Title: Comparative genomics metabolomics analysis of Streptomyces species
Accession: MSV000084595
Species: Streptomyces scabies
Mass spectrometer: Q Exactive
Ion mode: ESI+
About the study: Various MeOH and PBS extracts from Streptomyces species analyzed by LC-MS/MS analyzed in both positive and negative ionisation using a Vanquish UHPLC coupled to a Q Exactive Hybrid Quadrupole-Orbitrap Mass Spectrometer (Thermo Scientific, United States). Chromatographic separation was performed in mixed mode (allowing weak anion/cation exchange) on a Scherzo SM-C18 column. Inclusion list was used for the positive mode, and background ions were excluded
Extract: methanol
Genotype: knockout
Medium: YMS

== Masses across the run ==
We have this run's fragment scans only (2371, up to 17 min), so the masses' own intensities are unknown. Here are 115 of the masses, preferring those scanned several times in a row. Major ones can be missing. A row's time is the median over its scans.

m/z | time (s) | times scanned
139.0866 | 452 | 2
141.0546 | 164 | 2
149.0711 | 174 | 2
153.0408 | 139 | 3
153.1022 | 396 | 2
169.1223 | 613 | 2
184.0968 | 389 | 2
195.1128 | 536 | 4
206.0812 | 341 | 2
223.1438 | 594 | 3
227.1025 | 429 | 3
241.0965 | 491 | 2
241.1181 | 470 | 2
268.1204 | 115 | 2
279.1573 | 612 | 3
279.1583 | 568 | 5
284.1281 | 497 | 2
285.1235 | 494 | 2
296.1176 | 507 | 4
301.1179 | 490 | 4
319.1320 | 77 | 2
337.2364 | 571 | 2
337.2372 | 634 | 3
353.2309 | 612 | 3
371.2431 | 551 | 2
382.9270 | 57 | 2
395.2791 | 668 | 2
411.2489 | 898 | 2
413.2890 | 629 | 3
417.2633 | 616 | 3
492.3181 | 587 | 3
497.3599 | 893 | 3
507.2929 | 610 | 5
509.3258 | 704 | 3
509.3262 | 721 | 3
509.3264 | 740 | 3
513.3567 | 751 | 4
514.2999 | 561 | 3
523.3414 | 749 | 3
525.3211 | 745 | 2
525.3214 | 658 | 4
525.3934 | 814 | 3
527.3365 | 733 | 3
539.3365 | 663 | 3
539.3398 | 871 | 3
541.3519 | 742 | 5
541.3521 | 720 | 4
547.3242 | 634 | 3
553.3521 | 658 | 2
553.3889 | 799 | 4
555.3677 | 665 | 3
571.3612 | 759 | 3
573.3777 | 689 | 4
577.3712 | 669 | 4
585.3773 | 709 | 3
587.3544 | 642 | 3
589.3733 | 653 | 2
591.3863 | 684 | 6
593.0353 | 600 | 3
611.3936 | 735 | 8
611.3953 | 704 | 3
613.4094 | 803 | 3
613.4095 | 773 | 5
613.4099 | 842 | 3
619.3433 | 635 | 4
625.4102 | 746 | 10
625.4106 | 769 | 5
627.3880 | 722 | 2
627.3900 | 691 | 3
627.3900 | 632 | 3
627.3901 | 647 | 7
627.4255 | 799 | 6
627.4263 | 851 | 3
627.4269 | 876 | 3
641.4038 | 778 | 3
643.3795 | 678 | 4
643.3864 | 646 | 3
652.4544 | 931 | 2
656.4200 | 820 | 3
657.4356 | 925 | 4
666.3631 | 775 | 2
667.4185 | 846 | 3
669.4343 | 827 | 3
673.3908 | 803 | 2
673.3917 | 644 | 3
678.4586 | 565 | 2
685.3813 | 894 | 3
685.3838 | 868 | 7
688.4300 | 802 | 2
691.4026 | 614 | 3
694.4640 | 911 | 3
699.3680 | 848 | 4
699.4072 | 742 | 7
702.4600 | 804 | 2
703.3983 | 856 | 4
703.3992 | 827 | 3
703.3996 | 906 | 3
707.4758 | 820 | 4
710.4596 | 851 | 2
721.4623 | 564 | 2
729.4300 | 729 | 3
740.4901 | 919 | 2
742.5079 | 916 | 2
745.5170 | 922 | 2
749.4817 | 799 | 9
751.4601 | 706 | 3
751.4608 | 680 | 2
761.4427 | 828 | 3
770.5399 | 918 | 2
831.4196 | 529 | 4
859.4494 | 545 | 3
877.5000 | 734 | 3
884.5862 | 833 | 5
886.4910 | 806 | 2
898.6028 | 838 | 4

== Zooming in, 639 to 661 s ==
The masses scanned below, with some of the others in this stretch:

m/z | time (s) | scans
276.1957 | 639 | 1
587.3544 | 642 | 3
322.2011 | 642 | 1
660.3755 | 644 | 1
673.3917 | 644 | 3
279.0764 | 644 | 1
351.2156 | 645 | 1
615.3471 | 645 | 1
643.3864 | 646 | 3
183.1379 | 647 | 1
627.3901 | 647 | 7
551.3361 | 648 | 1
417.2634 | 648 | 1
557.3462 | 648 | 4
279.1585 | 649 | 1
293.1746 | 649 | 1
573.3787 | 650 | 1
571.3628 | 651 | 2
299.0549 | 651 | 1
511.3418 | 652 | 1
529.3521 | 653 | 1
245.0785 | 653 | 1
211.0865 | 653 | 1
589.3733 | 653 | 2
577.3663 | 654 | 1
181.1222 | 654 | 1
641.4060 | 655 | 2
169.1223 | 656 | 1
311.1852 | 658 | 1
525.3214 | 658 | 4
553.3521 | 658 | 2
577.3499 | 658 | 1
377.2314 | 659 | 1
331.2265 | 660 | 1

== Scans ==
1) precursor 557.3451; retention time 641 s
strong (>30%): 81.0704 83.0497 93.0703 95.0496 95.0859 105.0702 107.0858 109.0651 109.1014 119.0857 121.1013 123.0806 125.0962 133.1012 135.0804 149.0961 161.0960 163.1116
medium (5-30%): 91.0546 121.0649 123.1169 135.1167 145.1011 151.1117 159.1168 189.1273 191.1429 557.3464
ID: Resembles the [M+H]+ spectrum of carbenoxolone (CC1(C(=O)O)CCC2(C)CCC3(C)C(=CC(=O)C4C5(C)CCC(OC(=O)CCC(=O)O)C(C)(C)C5CCC43C)C2C1, m/z 571.3629); the precursor differs by -CH2. Formula C33H48O7, [M+H]+. The link is tentative.
Fragment ions:
81.0704: C6H9+
83.0497: C5H7O+
91.0546: C7H7+
93.0703: C7H9+
95.0496: C6H7O+
95.0859: C7H11+
105.0702: C8H9+
107.0858: C8H11+
109.0651: C7H9O+
109.1014: C8H13+
119.0857: C9H11+
121.0649: C8H9O+
121.1013: C9H13+
123.0806: C8H11O+
123.1169: C9H15+
125.0962: C8H13O+
133.1012: C10H13+
135.0804: C9H11O+
135.1167: C10H15+
145.1011: C11H13+
149.0961: C10H13O+
159.1168: C12H15+
161.0960: C11H13O+
163.1116: C11H15O+
189.1273: C13H17O+
557.3464: C33H49O7+ precursor

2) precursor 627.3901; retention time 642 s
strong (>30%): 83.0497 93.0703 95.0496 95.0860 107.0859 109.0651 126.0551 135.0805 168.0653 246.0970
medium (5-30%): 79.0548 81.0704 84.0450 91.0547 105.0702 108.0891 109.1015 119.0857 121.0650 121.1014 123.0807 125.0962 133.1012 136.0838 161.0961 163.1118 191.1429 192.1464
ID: By mass alone: 163.1118 C11H15O+, 161.0961 C11H13O+, 135.0805 C9H11O+, 133.1012 C10H13+, 126.0551 C6H8NO2+, 125.0962 C8H13O+, 123.0807 C8H11O+, 121.1014 C9H13+, 121.0650 C8H9O+, 119.0857 C9H11+, 109.1015 C8H13+, 109.0651 C7H9O+, 107.0859 C8H11+, 105.0702 C8H9+, 95.0860 C7H11+, 95.0496 C6H7O+, 93.0703 C7H9+, 91.0547 C7H7+, 84.0450 C4H6NO+, 83.0497 C5H7O+, 81.0704 C6H9+, 79.0548 C6H7+.

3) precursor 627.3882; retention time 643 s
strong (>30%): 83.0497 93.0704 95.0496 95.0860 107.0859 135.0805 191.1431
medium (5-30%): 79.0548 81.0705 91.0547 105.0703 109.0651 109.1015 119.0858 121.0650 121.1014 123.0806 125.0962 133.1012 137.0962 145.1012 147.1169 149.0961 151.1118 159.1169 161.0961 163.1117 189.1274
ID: Ion formula probably C35H56NaO8+. This ion alone may not settle the call.
Fragment ions:
79.0548: C6H7+
81.0705: C6H9+
83.0497: C5H7O+
91.0547: C7H7+
93.0704: C7H9+
95.0496: C6H7O+
95.0860: C7H11+
105.0703: C8H9+
107.0859: C8H11+
109.0651: C7H9O+
109.1015: C8H13+
119.0858: C9H11+
121.0650: C8H9O+
121.1014: C9H13+
123.0806: C8H11O+
125.0962: C8H13O+
133.1012: C10H13+
135.0805: C9H11O+
137.0962: C9H13O+
145.1012: C11H13+
147.1169: C11H15+
149.0961: C10H13O+
151.1118: C10H15O+
159.1169: C12H15+
161.0961: C11H13O+
163.1117: C11H15O+
189.1274: C13H17O+
191.1431: C13H19O+

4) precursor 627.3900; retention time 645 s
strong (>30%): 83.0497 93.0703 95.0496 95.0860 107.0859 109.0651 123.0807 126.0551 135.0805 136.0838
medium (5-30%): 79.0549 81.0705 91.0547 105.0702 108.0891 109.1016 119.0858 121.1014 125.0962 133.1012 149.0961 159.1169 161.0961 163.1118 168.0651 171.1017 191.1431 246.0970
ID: By mass alone: 171.1017 C9H15O3+, 163.1118 C11H15O+, 161.0961 C11H13O+, 159.1169 C12H15+, 149.0961 C10H13O+, 135.0805 C9H11O+, 133.1012 C10H13+, 126.0551 C6H8NO2+, 125.0962 C8H13O+, 123.0807 C8H11O+, 121.1014 C9H13+, 119.0858 C9H11+, 109.1016 C8H13+, 109.0651 C7H9O+, 107.0859 C8H11+, 105.0702 C8H9+, 95.0860 C7H11+, 95.0496 C6H7O+, 93.0703 C7H9+, 91.0547 C7H7+, 83.0497 C5H7O+, 81.0705 C6H9+, 79.0549 C6H7+.

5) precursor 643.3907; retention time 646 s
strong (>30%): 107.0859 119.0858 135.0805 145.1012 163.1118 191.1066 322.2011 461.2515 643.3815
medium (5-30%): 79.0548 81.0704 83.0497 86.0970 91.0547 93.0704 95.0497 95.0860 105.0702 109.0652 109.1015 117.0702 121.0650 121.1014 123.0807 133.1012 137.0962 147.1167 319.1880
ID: By mass alone: 163.1118 C11H15O+, 147.1167 C11H15+, 145.1012 C11H13+, 137.0962 C9H13O+, 135.0805 C9H11O+, 133.1012 C10H13+, 123.0807 C8H11O+, 121.1014 C9H13+, 121.0650 C8H9O+, 119.0858 C9H11+, 117.0702 C9H9+, 109.1015 C8H13+, 109.0652 C7H9O+, 107.0859 C8H11+, 105.0702 C8H9+, 95.0860 C7H11+, 95.0497 C6H7O+, 93.0704 C7H9+, 91.0547 C7H7+, 86.0970 C5H12N+, 83.0497 C5H7O+, 81.0704 C6H9+, 79.0548 C6H7+. Ranked ion formulas (unconfirmed): C31H55N4O10+ 0.09.

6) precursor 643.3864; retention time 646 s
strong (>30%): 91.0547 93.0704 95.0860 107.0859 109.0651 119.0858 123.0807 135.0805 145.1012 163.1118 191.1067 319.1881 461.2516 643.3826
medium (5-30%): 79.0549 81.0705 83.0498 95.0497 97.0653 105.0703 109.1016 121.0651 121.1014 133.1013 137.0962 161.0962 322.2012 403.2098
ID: By mass alone: 163.1118 C11H15O+, 145.1012 C11H13+, 137.0962 C9H13O+, 135.0805 C9H11O+, 133.1013 C10H13+, 123.0807 C8H11O+, 121.1014 C9H13+, 121.0651 C8H9O+, 119.0858 C9H11+, 109.1016 C8H13+, 109.0651 C7H9O+, 107.0859 C8H11+, 105.0703 C8H9+, 97.0653 C6H9O+, 95.0860 C7H11+, 95.0497 C6H7O+, 93.0704 C7H9+, 91.0547 C7H7+, 83.0498 C5H7O+, 81.0705 C6H9+, 79.0549 C6H7+.

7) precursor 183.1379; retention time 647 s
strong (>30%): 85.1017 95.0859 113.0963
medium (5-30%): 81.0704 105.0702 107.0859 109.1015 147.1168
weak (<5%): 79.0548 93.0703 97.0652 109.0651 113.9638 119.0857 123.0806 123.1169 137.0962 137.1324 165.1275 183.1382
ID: Ion formula C11H19O2+; adduct and structure open.
Fragment ions:
81.0704: C6H9+
85.1017: C6H13+
95.0859: C7H11+
105.0702: C8H9+
107.0859: C8H11+
109.1015: C8H13+
113.0963: C7H13O+
137.1324: C10H17+
147.1168: C11H15+
165.1275: C11H17O+
183.1382: C11H19O2+ precursor

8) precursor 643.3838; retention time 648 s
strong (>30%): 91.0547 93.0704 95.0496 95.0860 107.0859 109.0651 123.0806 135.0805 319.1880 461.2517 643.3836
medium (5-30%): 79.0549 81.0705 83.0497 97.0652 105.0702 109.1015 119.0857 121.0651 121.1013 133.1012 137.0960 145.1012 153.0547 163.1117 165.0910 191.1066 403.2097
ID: By mass alone: 163.1117 C11H15O+, 153.0547 C8H9O3+, 145.1012 C11H13+, 137.0960 C9H13O+, 135.0805 C9H11O+, 133.1012 C10H13+, 123.0806 C8H11O+, 121.1013 C9H13+, 121.0651 C8H9O+, 119.0857 C9H11+, 109.1015 C8H13+, 109.0651 C7H9O+, 107.0859 C8H11+, 105.0702 C8H9+, 97.0652 C6H9O+, 95.0860 C7H11+, 95.0496 C6H7O+, 93.0704 C7H9+, 91.0547 C7H7+, 83.0497 C5H7O+, 81.0705 C6H9+, 79.0549 C6H7+.

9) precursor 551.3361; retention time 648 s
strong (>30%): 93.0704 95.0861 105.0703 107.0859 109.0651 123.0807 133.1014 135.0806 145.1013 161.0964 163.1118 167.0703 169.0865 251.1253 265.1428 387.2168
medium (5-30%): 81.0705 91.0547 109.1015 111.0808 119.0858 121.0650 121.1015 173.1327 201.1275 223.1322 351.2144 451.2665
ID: By mass alone: 173.1327 C13H17+, 169.0865 C9H13O3+, 163.1118 C11H15O+, 145.1013 C11H13+, 135.0806 C9H11O+, 133.1014 C10H13+, 123.0807 C8H11O+, 121.1015 C9H13+, 121.0650 C8H9O+, 119.0858 C9H11+, 111.0808 C7H11O+, 109.1015 C8H13+, 109.0651 C7H9O+, 107.0859 C8H11+, 105.0703 C8H9+, 95.0861 C7H11+, 93.0704 C7H9+, 91.0547 C7H7+, 81.0705 C6H9+.

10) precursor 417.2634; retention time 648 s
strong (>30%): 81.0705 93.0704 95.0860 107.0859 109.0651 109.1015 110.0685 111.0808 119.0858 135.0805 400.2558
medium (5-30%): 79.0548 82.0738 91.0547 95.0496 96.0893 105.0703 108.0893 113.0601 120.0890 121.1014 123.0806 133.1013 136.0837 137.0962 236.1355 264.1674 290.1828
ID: Ion formula C25H37O5+; adduct and structure open.
Fragment ions:
79.0548: C6H7+
81.0705: C6H9+
91.0547: C7H7+
93.0704: C7H9+
95.0496: C6H7O+
95.0860: C7H11+
105.0703: C8H9+
107.0859: C8H11+
109.0651: C7H9O+
109.1015: C8H13+
111.0808: C7H11O+
113.0601: C6H9O2+
119.0858: C9H11+
121.1014: C9H13+
123.0806: C8H11O+
133.1013: C10H13+
135.0805: C9H11O+
137.0962: C9H13O+

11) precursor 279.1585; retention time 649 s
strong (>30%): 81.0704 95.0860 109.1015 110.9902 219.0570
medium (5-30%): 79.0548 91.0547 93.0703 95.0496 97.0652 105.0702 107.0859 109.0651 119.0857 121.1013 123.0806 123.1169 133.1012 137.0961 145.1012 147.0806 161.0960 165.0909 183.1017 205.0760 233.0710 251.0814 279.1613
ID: Mass differences fit C6H10O4 to 133.1012. By mass alone: 161.0960 C11H13O+, 145.1012 C11H13+, 137.0961 C9H13O+, 133.1012 C10H13+, 123.1169 C9H15+, 123.0806 C8H11O+, 121.1013 C9H13+, 119.0857 C9H11+, 109.1015 C8H13+, 109.0651 C7H9O+, 107.0859 C8H11+, 105.0702 C8H9+, 97.0652 C6H9O+, 95.0860 C7H11+, 95.0496 C6H7O+, 93.0703 C7H9+, 91.0547 C7H7+, 81.0704 C6H9+, 79.0548 C6H7+.

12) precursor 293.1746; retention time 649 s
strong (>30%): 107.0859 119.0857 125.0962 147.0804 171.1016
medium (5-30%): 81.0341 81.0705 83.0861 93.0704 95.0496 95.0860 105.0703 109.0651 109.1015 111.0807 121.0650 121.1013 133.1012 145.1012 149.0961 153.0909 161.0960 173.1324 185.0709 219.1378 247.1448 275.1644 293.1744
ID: Ion formula probably C17H25O4+.
Fragment ions:
81.0341: C5H5O+
81.0705: C6H9+
83.0861: C6H11+
93.0704: C7H9+
95.0496: C6H7O+
95.0860: C7H11+
105.0703: C8H9+
107.0859: C8H11+
109.0651: C7H9O+
109.1015: C8H13+
111.0807: C7H11O+
119.0857: C9H11+
121.0650: C8H9O+
121.1013: C9H13+
125.0962: C8H13O+
133.1012: C10H13+
145.1012: C11H13+
147.0804: C10H11O+
149.0961: C10H13O+
153.0909: C9H13O2+
161.0960: C11H13O+
171.1016: C9H15O3+
173.1324: C13H17+
219.1378: C14H19O2+
275.1644: C17H23O3+
293.1744: C17H25O4+ precursor

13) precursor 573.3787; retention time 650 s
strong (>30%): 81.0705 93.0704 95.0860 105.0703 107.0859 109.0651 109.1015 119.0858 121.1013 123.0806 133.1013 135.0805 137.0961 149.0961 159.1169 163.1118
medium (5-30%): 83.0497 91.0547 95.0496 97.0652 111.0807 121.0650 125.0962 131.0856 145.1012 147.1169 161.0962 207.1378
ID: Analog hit: alisol A 24-acetate | CC(=O)OC(C(O)CC(C)C1=C2CC(O)C3C4(C)CCC(=O)C(C)(C)C4CCC3(C)C2(C)CC1)C(C)(C)O | [M+H-H2O]+ | delta +58.0055 | +C2H2O2. That gives C34H53O7+. The link is tentative.
Fragment ions:
81.0705: C6H9+
83.0497: C5H7O+
91.0547: C7H7+
93.0704: C7H9+
95.0860: C7H11+
97.0652: C6H9O+
105.0703: C8H9+
107.0859: C8H11+
109.0651: C7H9O+
109.1015: C8H13+
111.0807: C7H11O+
119.0858: C9H11+
121.1013: C9H13+
123.0806: C8H11O+
125.0962: C8H13O+
131.0856: C10H11+
133.1013: C10H13+
135.0805: C9H11O+
137.0961: C9H13O+
145.1012: C11H13+
147.1169: C11H15+
149.0961: C10H13O+
159.1169: C12H15+
163.1118: C11H15O+
207.1378: C13H19O2+

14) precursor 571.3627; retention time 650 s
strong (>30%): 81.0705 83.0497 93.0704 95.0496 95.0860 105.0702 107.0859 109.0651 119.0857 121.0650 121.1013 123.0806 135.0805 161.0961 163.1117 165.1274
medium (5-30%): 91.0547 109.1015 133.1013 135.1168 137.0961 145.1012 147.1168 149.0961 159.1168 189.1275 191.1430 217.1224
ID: Likely formula C34H50O7 ([M+H]+, ion C34H51O7+).
Structure candidates for C34H50O7 [M+H]+, most likely first:
19% carbenoxolone, CC1(C(=O)O)CCC2(C)CCC3(C)C(=CC(=O)C4C5(C)CCC(OC(=O)CCC(=O)O)C(C)(C)C5CCC43C)C2C1
81% not listed
Fragment ions:
81.0705: C6H9+
83.0497: C5H7O+
91.0547: C7H7+
93.0704: C7H9+
95.0496: C6H7O+
95.0860: C7H11+
105.0702: C8H9+
107.0859: C8H11+
109.0651: C7H9O+
109.1015: C8H13+
119.0857: C9H11+
121.0650: C8H9O+
121.1013: C9H13+
123.0806: C8H11O+
133.1013: C10H13+
135.0805: C9H11O+
135.1168: C10H15+
137.0961: C9H13O+
145.1012: C11H13+
147.1168: C11H15+
149.0961: C10H13O+
159.1168: C12H15+
161.0961: C11H13O+
163.1117: C11H15O+
165.1274: C11H17O+
189.1275: C13H17O+
191.1430: C13H19O+
217.1224: C14H17O2+

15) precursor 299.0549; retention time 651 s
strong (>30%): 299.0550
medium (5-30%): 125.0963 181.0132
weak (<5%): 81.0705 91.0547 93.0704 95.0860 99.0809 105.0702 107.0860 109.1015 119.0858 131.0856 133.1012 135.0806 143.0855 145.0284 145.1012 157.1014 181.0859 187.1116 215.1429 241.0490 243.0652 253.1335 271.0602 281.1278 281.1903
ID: Likely formula C16H10O6 ([M+H]+, ion C16H11O6+).

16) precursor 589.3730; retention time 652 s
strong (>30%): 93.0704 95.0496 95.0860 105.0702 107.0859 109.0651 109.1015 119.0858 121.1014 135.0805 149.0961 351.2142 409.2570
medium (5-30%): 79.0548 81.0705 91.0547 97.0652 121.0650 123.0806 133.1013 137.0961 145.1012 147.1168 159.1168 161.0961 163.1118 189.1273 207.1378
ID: Ion formula C34H53O8+; adduct and structure open. This ion alone may not settle the call.
Fragment ions:
79.0548: C6H7+
81.0705: C6H9+
91.0547: C7H7+
93.0704: C7H9+
95.0496: C6H7O+
95.0860: C7H11+
97.0652: C6H9O+
105.0702: C8H9+
107.0859: C8H11+
109.0651: C7H9O+
109.1015: C8H13+
119.0858: C9H11+
121.0650: C8H9O+
121.1014: C9H13+
123.0806: C8H11O+
133.1013: C10H13+
135.0805: C9H11O+
137.0961: C9H13O+
145.1012: C11H13+
147.1168: C11H15+
149.0961: C10H13O+
159.1168: C12H15+
161.0961: C11H13O+
163.1118: C11H15O+
189.1273: C13H17O+
207.1378: C13H19O2+

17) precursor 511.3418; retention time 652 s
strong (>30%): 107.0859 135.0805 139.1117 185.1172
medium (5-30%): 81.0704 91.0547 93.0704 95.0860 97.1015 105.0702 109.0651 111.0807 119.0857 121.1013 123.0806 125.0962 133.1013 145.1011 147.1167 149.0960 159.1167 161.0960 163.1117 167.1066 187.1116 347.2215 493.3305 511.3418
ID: Ion formula C32H47O5+; adduct and structure open.
Fragment ions:
81.0704: C6H9+
91.0547: C7H7+
93.0704: C7H9+
95.0860: C7H11+
97.1015: C7H13+
105.0702: C8H9+
107.0859: C8H11+
109.0651: C7H9O+
111.0807: C7H11O+
119.0857: C9H11+
121.1013: C9H13+
123.0806: C8H11O+
125.0962: C8H13O+
133.1013: C10H13+
135.0805: C9H11O+
139.1117: C9H15O+
145.1011: C11H13+
147.1167: C11H15+
149.0960: C10H13O+
159.1167: C12H15+
161.0960: C11H13O+
163.1117: C11H15O+
167.1066: C10H15O2+
185.1172: C10H17O3+
187.1116: C13H15O+
347.2215: C21H31O4+
511.3418: C32H47O5+ precursor

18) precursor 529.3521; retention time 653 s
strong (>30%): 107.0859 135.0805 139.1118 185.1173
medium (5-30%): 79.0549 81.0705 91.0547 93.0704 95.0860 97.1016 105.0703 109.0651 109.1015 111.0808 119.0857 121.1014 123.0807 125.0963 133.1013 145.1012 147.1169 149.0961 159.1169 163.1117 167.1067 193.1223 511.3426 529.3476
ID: Ion formula C32H49O6+; adduct and structure open.
Fragment ions:
79.0549: C6H7+
81.0705: C6H9+
91.0547: C7H7+
93.0704: C7H9+
95.0860: C7H11+
97.1016: C7H13+
105.0703: C8H9+
107.0859: C8H11+
109.0651: C7H9O+
109.1015: C8H13+
111.0808: C7H11O+
119.0857: C9H11+
121.1014: C9H13+
123.0807: C8H11O+
125.0963: C8H13O+
133.1013: C10H13+
135.0805: C9H11O+
139.1118: C9H15O+
145.1012: C11H13+
147.1169: C11H15+
149.0961: C10H13O+
159.1169: C12H15+
163.1117: C11H15O+
167.1067: C10H15O2+
185.1173: C10H17O3+
193.1223: C12H17O2+
511.3426: C32H47O5+
529.3476: C32H49O6+ precursor

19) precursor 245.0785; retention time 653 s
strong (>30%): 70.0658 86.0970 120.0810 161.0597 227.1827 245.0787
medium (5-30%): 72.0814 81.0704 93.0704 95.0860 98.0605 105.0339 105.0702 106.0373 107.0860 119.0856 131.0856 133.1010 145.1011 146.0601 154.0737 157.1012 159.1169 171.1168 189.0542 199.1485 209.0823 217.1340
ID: By mass alone: 145.1011 C11H13+, 133.1010 C10H13+, 131.0856 C10H11+, 119.0856 C9H11+, 107.0860 C8H11+, 105.0702 C8H9+, 98.0605 C5H8NO+, 95.0860 C7H11+, 93.0704 C7H9+, 86.0970 C5H12N+, 81.0704 C6H9+, 72.0814 C4H10N+.

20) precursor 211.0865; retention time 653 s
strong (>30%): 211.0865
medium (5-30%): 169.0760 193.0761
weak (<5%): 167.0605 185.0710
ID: Likely 1-acetyl beta carboline, CC(=O)c1nccc2c1[nH]c1ccccc12 (C13H10N2O, [M+H]+).
Structure candidates for C13H10N2O [M+H]+, most likely first:
74% 1-acetyl beta carboline, CC(=O)c1nccc2c1[nH]c1ccccc12
5% 1-(9H-pyrido[3,4-b]indol-4-yl)ethanone, CC(=O)c1cncc2[nH]c3ccccc3c12
21% not listed
Fragment ions:
169.0760: C11H9N2+
185.0710: C11H9N2O+
193.0761: C13H9N2+
211.0865: C13H11N2O+ precursor

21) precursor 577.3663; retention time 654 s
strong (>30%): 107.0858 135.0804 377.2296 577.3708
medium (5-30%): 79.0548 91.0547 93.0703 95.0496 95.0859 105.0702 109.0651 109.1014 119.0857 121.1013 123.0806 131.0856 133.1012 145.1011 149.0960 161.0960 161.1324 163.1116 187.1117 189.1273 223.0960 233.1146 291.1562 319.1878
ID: By mass alone: 163.1116 C11H15O+, 161.1324 C12H17+, 161.0960 C11H13O+, 149.0960 C10H13O+, 145.1011 C11H13+, 135.0804 C9H11O+, 133.1012 C10H13+, 131.0856 C10H11+, 123.0806 C8H11O+, 121.1013 C9H13+, 119.0857 C9H11+, 109.1014 C8H13+, 109.0651 C7H9O+, 107.0858 C8H11+, 105.0702 C8H9+, 95.0859 C7H11+, 95.0496 C6H7O+, 93.0703 C7H9+, 91.0547 C7H7+, 79.0548 C6H7+.

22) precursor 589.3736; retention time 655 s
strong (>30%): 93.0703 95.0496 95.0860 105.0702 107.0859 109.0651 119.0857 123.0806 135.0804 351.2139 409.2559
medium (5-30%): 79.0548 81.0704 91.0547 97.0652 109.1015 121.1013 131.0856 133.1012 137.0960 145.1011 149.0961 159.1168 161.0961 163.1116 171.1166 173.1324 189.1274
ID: Ion formula probably C34H53O8+. This ion alone may not settle the call.
Fragment ions:
79.0548: C6H7+
81.0704: C6H9+
91.0547: C7H7+
93.0703: C7H9+
95.0496: C6H7O+
95.0860: C7H11+
97.0652: C6H9O+
105.0702: C8H9+
107.0859: C8H11+
109.0651: C7H9O+
109.1015: C8H13+
119.0857: C9H11+
121.1013: C9H13+
123.0806: C8H11O+
131.0856: C10H11+
133.1012: C10H13+
135.0804: C9H11O+
137.0960: C9H13O+
145.1011: C11H13+
149.0961: C10H13O+
159.1168: C12H15+
161.0961: C11H13O+
163.1116: C11H15O+
171.1166: C13H15+
173.1324: C13H17+
189.1274: C13H17O+

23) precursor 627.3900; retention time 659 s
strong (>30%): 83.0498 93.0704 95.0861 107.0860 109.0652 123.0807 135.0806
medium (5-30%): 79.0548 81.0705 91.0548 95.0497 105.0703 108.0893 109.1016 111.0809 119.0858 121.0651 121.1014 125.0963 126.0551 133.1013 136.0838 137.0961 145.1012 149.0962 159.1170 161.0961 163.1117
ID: Formula only (level 4): C37H54O8, [M+H]+.
Fragment ions:
79.0548: C6H7+
81.0705: C6H9+
83.0498: C5H7O+
91.0548: C7H7+
93.0704: C7H9+
95.0497: C6H7O+
95.0861: C7H11+
105.0703: C8H9+
107.0860: C8H11+
109.0652: C7H9O+
109.1016: C8H13+
111.0809: C7H11O+
119.0858: C9H11+
121.0651: C8H9O+
121.1014: C9H13+
123.0807: C8H11O+
125.0963: C8H13O+
133.1013: C10H13+
135.0806: C9H11O+
137.0961: C9H13O+
145.1012: C11H13+
149.0962: C10H13O+
159.1170: C12H15+
161.0961: C11H13O+
163.1117: C11H15O+

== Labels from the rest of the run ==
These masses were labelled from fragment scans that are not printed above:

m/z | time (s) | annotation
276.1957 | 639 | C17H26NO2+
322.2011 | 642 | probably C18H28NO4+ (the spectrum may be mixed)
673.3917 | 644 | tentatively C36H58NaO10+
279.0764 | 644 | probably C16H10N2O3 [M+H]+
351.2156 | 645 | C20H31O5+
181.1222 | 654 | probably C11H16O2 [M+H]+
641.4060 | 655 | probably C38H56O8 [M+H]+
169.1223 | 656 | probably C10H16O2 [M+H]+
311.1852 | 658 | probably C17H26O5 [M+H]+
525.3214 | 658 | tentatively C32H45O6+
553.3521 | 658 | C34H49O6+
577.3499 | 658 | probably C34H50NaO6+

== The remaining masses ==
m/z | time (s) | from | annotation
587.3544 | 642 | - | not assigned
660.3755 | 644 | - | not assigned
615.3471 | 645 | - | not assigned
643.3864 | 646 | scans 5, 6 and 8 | not assigned
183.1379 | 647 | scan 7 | C11H19O2+
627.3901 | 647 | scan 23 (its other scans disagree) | probably C37H54O8 [M+H]+
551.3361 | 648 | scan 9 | not assigned
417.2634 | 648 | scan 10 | C25H37O5+
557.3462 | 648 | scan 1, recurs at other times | probably C33H48O7 [M+H]+ (perhaps background, or a peak's tail)
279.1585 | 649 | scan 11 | not assigned
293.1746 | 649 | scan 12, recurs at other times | tentatively C17H25O4+ (perhaps background, or a peak's tail)
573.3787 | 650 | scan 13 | C34H53O7+
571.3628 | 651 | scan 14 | probably C34H50O7 [M+H]+
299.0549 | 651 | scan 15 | probably C16H10O6 [M+H]+
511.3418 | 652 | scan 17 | C32H47O5+
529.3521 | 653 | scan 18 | C32H49O6+
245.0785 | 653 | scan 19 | not assigned
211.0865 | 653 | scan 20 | likely 1-acetyl beta carboline, C13H10N2O [M+H]+
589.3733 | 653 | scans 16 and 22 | probably C34H53O8+
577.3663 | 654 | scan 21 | not assigned
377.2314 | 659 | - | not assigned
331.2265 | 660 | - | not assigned